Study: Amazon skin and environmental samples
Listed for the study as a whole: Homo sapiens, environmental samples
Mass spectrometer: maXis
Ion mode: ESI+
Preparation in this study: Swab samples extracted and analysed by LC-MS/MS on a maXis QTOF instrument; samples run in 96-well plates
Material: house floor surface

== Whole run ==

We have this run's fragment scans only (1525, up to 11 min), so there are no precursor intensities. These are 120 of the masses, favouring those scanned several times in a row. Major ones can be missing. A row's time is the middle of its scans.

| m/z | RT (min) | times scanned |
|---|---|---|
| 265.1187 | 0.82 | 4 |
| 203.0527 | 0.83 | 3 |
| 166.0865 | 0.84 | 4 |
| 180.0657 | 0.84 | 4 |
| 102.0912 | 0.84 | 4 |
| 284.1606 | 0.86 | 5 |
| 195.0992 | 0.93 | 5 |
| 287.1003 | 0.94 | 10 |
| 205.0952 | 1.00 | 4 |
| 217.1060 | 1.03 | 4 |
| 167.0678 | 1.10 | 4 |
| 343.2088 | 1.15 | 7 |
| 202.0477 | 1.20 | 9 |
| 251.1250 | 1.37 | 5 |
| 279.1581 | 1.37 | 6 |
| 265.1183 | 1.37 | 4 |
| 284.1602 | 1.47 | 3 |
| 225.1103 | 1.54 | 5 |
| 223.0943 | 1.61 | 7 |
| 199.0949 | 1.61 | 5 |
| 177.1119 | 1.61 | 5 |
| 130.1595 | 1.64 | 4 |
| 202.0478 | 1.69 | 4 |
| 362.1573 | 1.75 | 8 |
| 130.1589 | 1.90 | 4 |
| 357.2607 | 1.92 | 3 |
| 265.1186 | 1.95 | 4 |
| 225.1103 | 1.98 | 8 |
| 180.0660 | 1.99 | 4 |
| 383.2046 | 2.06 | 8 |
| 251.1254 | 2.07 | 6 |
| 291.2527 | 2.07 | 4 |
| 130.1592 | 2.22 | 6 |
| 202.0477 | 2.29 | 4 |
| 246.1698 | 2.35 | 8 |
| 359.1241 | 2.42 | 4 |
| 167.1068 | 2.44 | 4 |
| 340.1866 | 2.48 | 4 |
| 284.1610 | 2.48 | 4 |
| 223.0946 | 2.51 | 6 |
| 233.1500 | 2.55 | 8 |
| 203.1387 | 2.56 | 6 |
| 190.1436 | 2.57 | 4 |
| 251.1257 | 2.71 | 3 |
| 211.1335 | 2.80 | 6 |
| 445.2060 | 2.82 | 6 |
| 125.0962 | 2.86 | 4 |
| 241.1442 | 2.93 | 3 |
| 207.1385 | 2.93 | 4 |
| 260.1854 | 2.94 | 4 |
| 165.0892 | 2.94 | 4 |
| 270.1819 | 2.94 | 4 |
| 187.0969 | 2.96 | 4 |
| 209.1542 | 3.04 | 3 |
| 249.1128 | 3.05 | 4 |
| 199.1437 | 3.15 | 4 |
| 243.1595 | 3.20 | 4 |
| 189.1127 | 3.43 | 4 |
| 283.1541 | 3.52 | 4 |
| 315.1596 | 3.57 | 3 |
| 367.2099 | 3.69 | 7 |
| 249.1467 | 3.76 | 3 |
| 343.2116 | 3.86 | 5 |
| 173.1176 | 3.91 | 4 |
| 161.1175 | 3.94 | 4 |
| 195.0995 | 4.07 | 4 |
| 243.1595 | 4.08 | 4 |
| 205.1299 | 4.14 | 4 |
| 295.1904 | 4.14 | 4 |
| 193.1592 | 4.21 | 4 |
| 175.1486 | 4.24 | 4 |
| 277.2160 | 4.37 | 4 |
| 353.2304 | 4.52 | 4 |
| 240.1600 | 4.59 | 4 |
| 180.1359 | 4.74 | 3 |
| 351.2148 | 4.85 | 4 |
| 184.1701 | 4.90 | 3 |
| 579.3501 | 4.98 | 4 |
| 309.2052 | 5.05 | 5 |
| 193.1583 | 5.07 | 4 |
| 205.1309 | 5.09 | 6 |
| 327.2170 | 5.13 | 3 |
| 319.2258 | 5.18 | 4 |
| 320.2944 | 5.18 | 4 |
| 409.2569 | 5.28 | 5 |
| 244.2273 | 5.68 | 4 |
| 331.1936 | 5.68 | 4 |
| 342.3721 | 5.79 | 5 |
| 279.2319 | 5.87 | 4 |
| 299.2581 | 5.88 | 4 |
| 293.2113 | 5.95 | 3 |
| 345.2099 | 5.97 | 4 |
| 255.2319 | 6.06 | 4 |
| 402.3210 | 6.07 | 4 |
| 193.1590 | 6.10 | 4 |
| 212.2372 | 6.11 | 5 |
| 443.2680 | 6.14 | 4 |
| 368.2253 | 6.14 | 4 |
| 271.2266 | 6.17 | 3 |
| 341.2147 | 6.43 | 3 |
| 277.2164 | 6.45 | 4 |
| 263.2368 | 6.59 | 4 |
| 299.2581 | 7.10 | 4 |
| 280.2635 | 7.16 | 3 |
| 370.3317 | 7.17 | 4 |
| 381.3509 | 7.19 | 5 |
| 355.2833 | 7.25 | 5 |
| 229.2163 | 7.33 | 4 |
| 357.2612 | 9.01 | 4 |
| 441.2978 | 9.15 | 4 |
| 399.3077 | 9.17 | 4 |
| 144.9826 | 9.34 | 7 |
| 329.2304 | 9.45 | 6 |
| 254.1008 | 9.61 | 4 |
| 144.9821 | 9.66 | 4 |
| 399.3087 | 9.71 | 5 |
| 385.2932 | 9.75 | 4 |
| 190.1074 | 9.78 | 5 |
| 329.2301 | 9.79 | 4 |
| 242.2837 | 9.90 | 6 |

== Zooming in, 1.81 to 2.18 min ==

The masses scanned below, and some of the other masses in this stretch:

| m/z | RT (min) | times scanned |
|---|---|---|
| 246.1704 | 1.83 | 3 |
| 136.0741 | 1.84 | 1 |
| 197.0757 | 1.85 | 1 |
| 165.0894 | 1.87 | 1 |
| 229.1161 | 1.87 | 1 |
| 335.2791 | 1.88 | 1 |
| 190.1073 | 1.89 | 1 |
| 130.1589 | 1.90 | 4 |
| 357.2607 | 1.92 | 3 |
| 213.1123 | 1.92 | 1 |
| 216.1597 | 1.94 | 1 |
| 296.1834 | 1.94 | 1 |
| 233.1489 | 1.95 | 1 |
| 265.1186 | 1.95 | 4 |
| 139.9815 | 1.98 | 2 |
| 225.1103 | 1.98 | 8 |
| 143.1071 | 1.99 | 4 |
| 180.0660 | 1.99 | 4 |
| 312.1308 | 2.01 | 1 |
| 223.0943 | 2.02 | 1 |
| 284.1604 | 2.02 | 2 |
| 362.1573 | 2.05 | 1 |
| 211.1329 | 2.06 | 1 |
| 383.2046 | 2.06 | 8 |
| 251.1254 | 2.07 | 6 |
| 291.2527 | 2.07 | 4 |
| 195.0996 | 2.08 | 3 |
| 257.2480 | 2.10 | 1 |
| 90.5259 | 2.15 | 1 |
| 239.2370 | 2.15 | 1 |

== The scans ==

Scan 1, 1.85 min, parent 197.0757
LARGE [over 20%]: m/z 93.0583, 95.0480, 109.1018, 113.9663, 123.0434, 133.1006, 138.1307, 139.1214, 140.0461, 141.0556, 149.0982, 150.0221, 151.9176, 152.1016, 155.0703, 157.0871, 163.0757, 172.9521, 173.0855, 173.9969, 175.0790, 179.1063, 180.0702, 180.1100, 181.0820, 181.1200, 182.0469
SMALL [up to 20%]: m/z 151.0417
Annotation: By mass alone: 109.1018 C8H13+. Formula: undetermined. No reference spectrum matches.

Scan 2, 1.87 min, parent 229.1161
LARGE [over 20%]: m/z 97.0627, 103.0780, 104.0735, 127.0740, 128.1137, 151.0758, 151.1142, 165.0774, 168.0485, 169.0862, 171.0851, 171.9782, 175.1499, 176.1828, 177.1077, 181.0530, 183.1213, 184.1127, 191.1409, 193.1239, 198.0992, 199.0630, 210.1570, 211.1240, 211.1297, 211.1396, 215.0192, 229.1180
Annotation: Formula: undetermined. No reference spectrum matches.

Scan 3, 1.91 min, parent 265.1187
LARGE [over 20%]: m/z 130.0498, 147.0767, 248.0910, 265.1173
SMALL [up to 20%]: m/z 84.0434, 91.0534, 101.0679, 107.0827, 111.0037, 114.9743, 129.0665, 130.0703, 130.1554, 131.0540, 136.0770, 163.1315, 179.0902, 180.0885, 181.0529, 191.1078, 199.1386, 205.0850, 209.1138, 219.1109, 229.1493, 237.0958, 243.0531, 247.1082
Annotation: [M+H]+ of C13H16N2O4. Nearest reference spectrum Phenylacetylglutamine, C(CCC(N)=O)(NC(=O)Cc1ccccc1)C(=O)O; the fit is partial, so an isomer is as likely. Belongs to Carboxylic acids and derivatives.
Peak assignments:
- m/z 265.1173 C13H17N2O4+ precursor
- m/z 248.0910 C13H14NO4+ (loss of NH3)
- m/z 247.1082 C13H15N2O3+ (loss of H2O)
- m/z 147.0767 C5H11N2O3+
- m/z 130.0498 C5H8NO3+
- m/z 129.0665 C5H9N2O2+
- m/z 91.0534 C7H7+
- m/z 84.0434 C4H6NO+

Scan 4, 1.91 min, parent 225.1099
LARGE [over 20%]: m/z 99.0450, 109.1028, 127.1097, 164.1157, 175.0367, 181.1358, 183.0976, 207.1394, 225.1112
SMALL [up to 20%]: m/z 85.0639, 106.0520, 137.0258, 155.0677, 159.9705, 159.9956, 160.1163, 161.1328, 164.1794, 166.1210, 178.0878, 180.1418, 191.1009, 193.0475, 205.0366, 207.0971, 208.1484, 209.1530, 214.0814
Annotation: Tentative composition C10H18NaO4+. A better scan would help confirm this. Much of the strong signal is not assigned to this ion.

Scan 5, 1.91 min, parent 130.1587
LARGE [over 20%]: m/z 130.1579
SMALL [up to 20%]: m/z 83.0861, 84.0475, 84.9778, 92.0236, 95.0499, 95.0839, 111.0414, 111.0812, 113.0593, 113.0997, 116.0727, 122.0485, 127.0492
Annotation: Tentative composition C8H20N+. A better scan would help confirm this.

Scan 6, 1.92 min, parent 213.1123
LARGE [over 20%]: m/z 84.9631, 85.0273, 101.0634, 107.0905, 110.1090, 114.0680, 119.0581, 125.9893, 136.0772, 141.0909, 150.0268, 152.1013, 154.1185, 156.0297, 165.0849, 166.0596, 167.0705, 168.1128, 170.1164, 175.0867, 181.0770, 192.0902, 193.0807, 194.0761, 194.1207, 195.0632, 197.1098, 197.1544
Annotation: Tentative composition C11H17O4+. A better scan would help confirm this. Much of the strong signal is not assigned to this ion.

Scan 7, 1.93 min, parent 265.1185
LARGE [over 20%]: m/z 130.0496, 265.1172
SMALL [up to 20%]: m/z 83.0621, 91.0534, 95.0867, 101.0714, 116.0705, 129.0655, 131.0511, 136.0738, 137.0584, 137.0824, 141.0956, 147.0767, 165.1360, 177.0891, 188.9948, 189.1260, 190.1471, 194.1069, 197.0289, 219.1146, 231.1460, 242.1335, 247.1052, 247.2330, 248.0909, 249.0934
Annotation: [M+H]+ of C13H16N2O4; best candidate, uncertain: Phenylacetylglutamine, NC(=O)CCC(NC(=O)Cc1ccccc1)C(=O)O. Estimated probability 0.61. Likely class: Carboxylic acids and derivatives.
Peak assignments:
- m/z 265.1172 C13H17N2O4+ precursor
- m/z 248.0909 C13H14NO4+ (loss of NH3)
- m/z 147.0767 C5H11N2O3+
- m/z 130.0496 C5H8NO3+
- m/z 129.0655 C5H9N2O2+
- m/z 101.0714 C4H9N2O+
- m/z 91.0534 C7H7+
Possible structures for C13H16N2O4 [M+H]+ (probability):
- Phenylacetylglutamine, NC(=O)CCC(NC(=O)Cc1ccccc1)C(=O)O 0.61
- something else 0.39

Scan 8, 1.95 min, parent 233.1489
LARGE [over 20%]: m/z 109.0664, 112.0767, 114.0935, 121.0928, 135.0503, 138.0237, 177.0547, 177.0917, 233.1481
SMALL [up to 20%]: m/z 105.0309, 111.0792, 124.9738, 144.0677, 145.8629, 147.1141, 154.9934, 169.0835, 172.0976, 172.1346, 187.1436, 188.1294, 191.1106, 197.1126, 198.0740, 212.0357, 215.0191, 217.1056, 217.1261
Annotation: Neutral losses: CH2O2 to 187.1436. By mass alone: 172.0976 C8H14NO3+, 112.0767 C6H10NO+. Formula: undetermined. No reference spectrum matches.

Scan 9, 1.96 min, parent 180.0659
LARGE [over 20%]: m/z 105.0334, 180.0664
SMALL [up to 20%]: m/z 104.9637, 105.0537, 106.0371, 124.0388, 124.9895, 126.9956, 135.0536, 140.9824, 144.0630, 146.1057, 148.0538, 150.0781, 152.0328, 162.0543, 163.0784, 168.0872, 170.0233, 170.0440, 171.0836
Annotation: Ion formula C9H10NO3+; adduct and structure open. A better scan would help confirm this. Estimated probability 0.98.
Peak assignments:
- m/z 180.0664 C9H10NO3+ precursor
- m/z 162.0543 C9H8NO2+ (loss of H2O)
- m/z 105.0334 C7H5O+ (loss of C2H5NO2)

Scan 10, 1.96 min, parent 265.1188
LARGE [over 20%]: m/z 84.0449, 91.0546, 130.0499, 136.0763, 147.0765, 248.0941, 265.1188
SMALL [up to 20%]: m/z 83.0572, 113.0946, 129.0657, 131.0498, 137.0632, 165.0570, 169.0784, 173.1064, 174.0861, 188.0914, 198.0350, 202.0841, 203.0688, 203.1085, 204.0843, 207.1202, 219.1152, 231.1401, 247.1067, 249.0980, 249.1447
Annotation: [M+H]+ of C13H16N2O4; best candidate, uncertain: Phenylacetylglutamine, NC(=O)CCC(NC(=O)Cc1ccccc1)C(=O)O. Estimated probability 0.60. Likely class: Carboxylic acids and derivatives.
Peak assignments:
- m/z 265.1188 C13H17N2O4+ precursor
- m/z 247.1067 C13H15N2O3+ (loss of H2O)
- m/z 188.0914 C8H14NO4+ (loss of C5H3N)
- m/z 173.1064 C11H13N2+ (loss of C2H4O4)
- m/z 147.0765 C5H11N2O3+
- m/z 136.0763 C8H10NO+
- m/z 131.0498 C9H7O+
- m/z 130.0499 C5H8NO3+
- m/z 129.0657 C5H9N2O2+
- m/z 91.0546 C7H7+
- m/z 84.0449 C4H6NO+
Possible structures for C13H16N2O4 [M+H]+ (probability):
- Phenylacetylglutamine, NC(=O)CCC(NC(=O)Cc1ccccc1)C(=O)O 0.60
- something else 0.40

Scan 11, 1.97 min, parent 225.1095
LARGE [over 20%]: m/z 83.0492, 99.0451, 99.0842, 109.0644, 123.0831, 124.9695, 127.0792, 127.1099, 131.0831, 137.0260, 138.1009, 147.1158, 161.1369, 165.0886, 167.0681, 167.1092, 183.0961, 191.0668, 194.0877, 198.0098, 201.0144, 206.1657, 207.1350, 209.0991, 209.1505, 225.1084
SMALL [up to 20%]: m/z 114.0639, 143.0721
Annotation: Tentative composition C10H18NaO4+. A better scan would help confirm this.

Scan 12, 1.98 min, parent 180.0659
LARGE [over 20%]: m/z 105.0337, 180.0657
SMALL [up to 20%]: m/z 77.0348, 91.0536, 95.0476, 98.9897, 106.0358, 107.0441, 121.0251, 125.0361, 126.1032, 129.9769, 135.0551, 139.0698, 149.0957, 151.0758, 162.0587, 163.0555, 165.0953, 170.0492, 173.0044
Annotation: Ion formula C9H10NO3+; adduct and structure open. A better scan would help confirm this. Estimated probability 0.98.
Peak assignments:
- m/z 180.0657 C9H10NO3+ precursor
- m/z 105.0337 C7H5O+ (loss of C2H5NO2)

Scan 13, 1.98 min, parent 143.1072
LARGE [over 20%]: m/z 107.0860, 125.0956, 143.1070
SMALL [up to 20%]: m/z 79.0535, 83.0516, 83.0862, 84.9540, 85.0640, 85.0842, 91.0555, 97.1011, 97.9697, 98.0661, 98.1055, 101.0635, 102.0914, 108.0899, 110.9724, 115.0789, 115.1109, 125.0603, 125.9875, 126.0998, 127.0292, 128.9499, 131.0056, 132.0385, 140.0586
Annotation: Ion formula C8H15O2+; adduct and structure open. A better scan would help confirm this. Estimated probability 0.98.
Peak assignments:
- m/z 143.1070 C8H15O2+ precursor
- m/z 125.0956 C8H13O+ (loss of H2O)
- m/z 115.1109 C7H15O+ (loss of CO)
- m/z 107.0860 C8H11+ (loss of 2 H2O)
- m/z 97.1011 C7H13+ (loss of CH2O2)
- m/z 85.0640 C5H9O+ (loss of C3H6O)
- m/z 83.0862 C6H11+ (loss of C2H4O2)
Possible structures for C8H14O2 [M+H]+ (probability):
- gamma-Octanolactone, CCCCC1CCC(=O)O1 0.21
- 4,6-dimethyloxepan-2-one, CC1COC(=O)CC(C)C1 0.12
- CCCC1CCCC(=O)O1 0.11
- something else 0.56

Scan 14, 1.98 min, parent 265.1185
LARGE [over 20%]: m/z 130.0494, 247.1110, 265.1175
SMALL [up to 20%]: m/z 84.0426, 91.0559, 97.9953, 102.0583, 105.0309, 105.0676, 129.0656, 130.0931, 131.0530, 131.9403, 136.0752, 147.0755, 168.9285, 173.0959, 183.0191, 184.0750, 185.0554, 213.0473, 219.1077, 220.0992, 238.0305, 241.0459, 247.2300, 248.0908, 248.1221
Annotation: [M+H]+ of C13H16N2O4; best candidate, uncertain: Phenylacetylglutamine, NC(=O)CCC(NC(=O)Cc1ccccc1)C(=O)O. Estimated probability 0.59. Likely class: Carboxylic acids and derivatives.
Peak assignments:
- m/z 265.1175 C13H17N2O4+ precursor
- m/z 248.0908 C13H14NO4+ (loss of NH3)
- m/z 185.0554 C7H9N2O4+ (loss of C6H8)
- m/z 184.0750 C12H10NO+
- m/z 147.0755 C5H11N2O3+
- m/z 136.0752 C8H10NO+
- m/z 130.0494 C5H8NO3+
- m/z 129.0656 C5H9N2O2+
Possible structures for C13H16N2O4 [M+H]+ (probability):
- Phenylacetylglutamine, NC(=O)CCC(NC(=O)Cc1ccccc1)C(=O)O 0.59
- something else 0.41

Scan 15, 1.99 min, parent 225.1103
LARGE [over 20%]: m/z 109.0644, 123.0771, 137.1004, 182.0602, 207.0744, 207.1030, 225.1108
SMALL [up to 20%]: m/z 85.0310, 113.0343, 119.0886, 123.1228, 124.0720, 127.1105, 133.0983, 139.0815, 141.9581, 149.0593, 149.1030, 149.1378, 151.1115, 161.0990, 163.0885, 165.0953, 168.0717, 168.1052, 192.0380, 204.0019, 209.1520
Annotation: Tentative composition C10H18NaO4+. A better scan would help confirm this. Much of the strong signal is not assigned to this ion.

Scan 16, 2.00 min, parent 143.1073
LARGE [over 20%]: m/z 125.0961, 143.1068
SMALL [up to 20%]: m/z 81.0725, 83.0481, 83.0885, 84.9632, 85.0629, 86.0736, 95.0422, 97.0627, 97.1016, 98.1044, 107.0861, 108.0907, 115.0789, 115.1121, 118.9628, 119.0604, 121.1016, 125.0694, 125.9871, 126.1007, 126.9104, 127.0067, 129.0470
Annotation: C8H15O2+; most likely C8H14O2 as [M+H]+. No structure assigned. A better scan would help confirm this. Estimated probability 0.83.
Peak assignments:
- m/z 143.1068 C8H15O2+ precursor
- m/z 125.0961 C8H13O+ (loss of H2O)
- m/z 115.1121 C7H15O+ (loss of CO)
- m/z 107.0861 C8H11+ (loss of 2 H2O)
- m/z 97.1016 C7H13+ (loss of CH2O2)
- m/z 83.0481 C5H7O+ (loss of C3H8O)
Possible structures for C8H14O2 [M+H]+ (probability):
- CCCC1CCCC(=O)O1 0.21
- 4,6-dimethyloxepan-2-one, CC1COC(=O)CC(C)C1 0.07
- gamma-Octanolactone, CCCCC1CCC(=O)O1 0.05
- something else 0.67

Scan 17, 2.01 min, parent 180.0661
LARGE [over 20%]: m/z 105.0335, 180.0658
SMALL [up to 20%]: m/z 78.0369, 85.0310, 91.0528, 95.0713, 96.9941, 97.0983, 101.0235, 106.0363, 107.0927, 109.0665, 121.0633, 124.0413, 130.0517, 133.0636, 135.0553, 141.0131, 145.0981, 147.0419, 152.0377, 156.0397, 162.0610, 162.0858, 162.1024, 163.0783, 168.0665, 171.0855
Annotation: Ion formula C9H10NO3+; adduct and structure open. A better scan would help confirm this. Estimated probability 0.98.
Peak assignments:
- m/z 180.0658 C9H10NO3+ precursor
- m/z 105.0335 C7H5O+ (loss of C2H5NO2)

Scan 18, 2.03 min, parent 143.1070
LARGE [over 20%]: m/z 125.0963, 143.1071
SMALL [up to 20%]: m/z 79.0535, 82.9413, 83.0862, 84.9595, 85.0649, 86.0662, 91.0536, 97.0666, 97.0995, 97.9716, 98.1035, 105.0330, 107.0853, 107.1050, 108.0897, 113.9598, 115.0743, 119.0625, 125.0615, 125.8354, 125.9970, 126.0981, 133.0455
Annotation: Ion formula C8H15O2+; adduct and structure open. A better scan would help confirm this. Estimated probability 0.98.
Peak assignments:
- m/z 143.1071 C8H15O2+ precursor
- m/z 125.0963 C8H13O+ (loss of H2O)
- m/z 107.0853 C8H11+ (loss of 2 H2O)
- m/z 85.0649 C5H9O+ (loss of C3H6O)
- m/z 83.0862 C6H11+ (loss of C2H4O2)
- m/z 79.0535 C6H7+
Possible structures for C8H14O2 [M+H]+ (probability):
- CCCC1CCCC(=O)O1 0.16
- gamma-Octanolactone, CCCCC1CCC(=O)O1 0.06
- 6,7-dimethyloxepan-2-one, CC1CCCC(=O)OC1C 0.05
- something else 0.73

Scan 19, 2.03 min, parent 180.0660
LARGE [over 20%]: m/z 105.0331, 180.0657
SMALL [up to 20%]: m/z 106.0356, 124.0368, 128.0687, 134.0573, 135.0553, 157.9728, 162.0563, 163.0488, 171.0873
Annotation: Ion formula C9H10NO3+; adduct and structure open. A better scan would help confirm this. Estimated probability 0.94.
Peak assignments:
- m/z 180.0657 C9H10NO3+ precursor
- m/z 105.0331 C7H5O+ (loss of C2H5NO2)

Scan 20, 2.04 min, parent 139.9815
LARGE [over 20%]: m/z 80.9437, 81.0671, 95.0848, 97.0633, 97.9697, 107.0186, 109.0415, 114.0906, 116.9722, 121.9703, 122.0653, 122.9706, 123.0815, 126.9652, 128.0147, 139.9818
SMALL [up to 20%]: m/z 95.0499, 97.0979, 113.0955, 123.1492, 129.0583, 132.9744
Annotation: Neutral losses: H2O to 121.9703, C2H2O to 97.9697. Formula: undetermined. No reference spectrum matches.

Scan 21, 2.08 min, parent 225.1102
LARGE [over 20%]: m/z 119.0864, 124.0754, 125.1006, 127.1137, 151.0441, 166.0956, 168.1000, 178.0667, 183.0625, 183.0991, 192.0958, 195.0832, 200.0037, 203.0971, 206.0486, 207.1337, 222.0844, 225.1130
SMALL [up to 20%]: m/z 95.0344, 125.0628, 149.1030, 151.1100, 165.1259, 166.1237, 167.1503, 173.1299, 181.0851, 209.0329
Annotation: Neutral losses: C2H2O to 183.0991, C3H6 to 183.0625, C2H2O3 to 151.1100. By mass alone: 95.0344 C3H3N4+. Formula: undetermined. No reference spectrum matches.

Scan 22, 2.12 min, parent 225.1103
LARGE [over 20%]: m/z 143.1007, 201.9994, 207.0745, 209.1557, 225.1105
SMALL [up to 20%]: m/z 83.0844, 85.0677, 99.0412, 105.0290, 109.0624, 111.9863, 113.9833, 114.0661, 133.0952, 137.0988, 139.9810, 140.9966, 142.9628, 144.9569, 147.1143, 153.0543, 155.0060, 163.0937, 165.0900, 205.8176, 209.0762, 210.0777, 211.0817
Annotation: Tentative composition C10H18NaO4+. A better scan would help confirm this. Much of the strong signal is not assigned to this ion.

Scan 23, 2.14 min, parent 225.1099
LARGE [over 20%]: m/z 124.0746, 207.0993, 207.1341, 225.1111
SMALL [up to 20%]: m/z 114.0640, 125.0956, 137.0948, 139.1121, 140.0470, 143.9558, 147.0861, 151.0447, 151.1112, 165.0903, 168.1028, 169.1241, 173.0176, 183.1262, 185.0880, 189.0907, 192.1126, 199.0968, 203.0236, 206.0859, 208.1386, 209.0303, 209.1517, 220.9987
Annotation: Tentative composition C10H18NaO4+. This spectrum alone may not be enough to confirm it.

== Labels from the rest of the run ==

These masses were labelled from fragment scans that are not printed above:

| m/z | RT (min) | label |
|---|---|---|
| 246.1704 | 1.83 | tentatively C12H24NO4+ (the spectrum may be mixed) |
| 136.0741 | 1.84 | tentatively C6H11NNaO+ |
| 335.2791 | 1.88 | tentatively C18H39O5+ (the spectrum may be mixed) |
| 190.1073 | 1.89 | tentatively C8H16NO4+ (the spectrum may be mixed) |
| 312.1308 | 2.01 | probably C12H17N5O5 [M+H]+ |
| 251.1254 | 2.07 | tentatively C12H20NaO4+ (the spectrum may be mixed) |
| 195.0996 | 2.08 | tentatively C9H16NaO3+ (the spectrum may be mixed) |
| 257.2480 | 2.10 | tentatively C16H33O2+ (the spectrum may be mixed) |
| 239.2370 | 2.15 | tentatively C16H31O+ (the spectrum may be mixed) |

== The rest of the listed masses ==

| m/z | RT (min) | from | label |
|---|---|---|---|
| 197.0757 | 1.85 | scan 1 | unknown |
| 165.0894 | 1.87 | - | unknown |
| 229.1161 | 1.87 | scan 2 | unknown |
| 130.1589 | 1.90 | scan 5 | tentatively C8H20N+ |
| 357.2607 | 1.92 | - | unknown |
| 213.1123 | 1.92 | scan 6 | tentatively C11H17O4+ (the spectrum may be mixed) |
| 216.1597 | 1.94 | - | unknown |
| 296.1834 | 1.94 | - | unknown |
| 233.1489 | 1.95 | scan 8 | unknown |
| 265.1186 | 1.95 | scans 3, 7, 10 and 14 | tentatively Phenylacetylglutamine or an isomer, C13H16N2O4 [M+H]+ |
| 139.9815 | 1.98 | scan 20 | unknown |
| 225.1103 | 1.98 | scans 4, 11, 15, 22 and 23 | tentatively C10H18NaO4+ (the spectrum may be mixed) |
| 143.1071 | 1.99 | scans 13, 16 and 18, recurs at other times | probably C8H14O2 [M+H]+ (perhaps background, or a peak's tail) |
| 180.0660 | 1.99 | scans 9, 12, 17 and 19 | probably C9H10NO3+ |
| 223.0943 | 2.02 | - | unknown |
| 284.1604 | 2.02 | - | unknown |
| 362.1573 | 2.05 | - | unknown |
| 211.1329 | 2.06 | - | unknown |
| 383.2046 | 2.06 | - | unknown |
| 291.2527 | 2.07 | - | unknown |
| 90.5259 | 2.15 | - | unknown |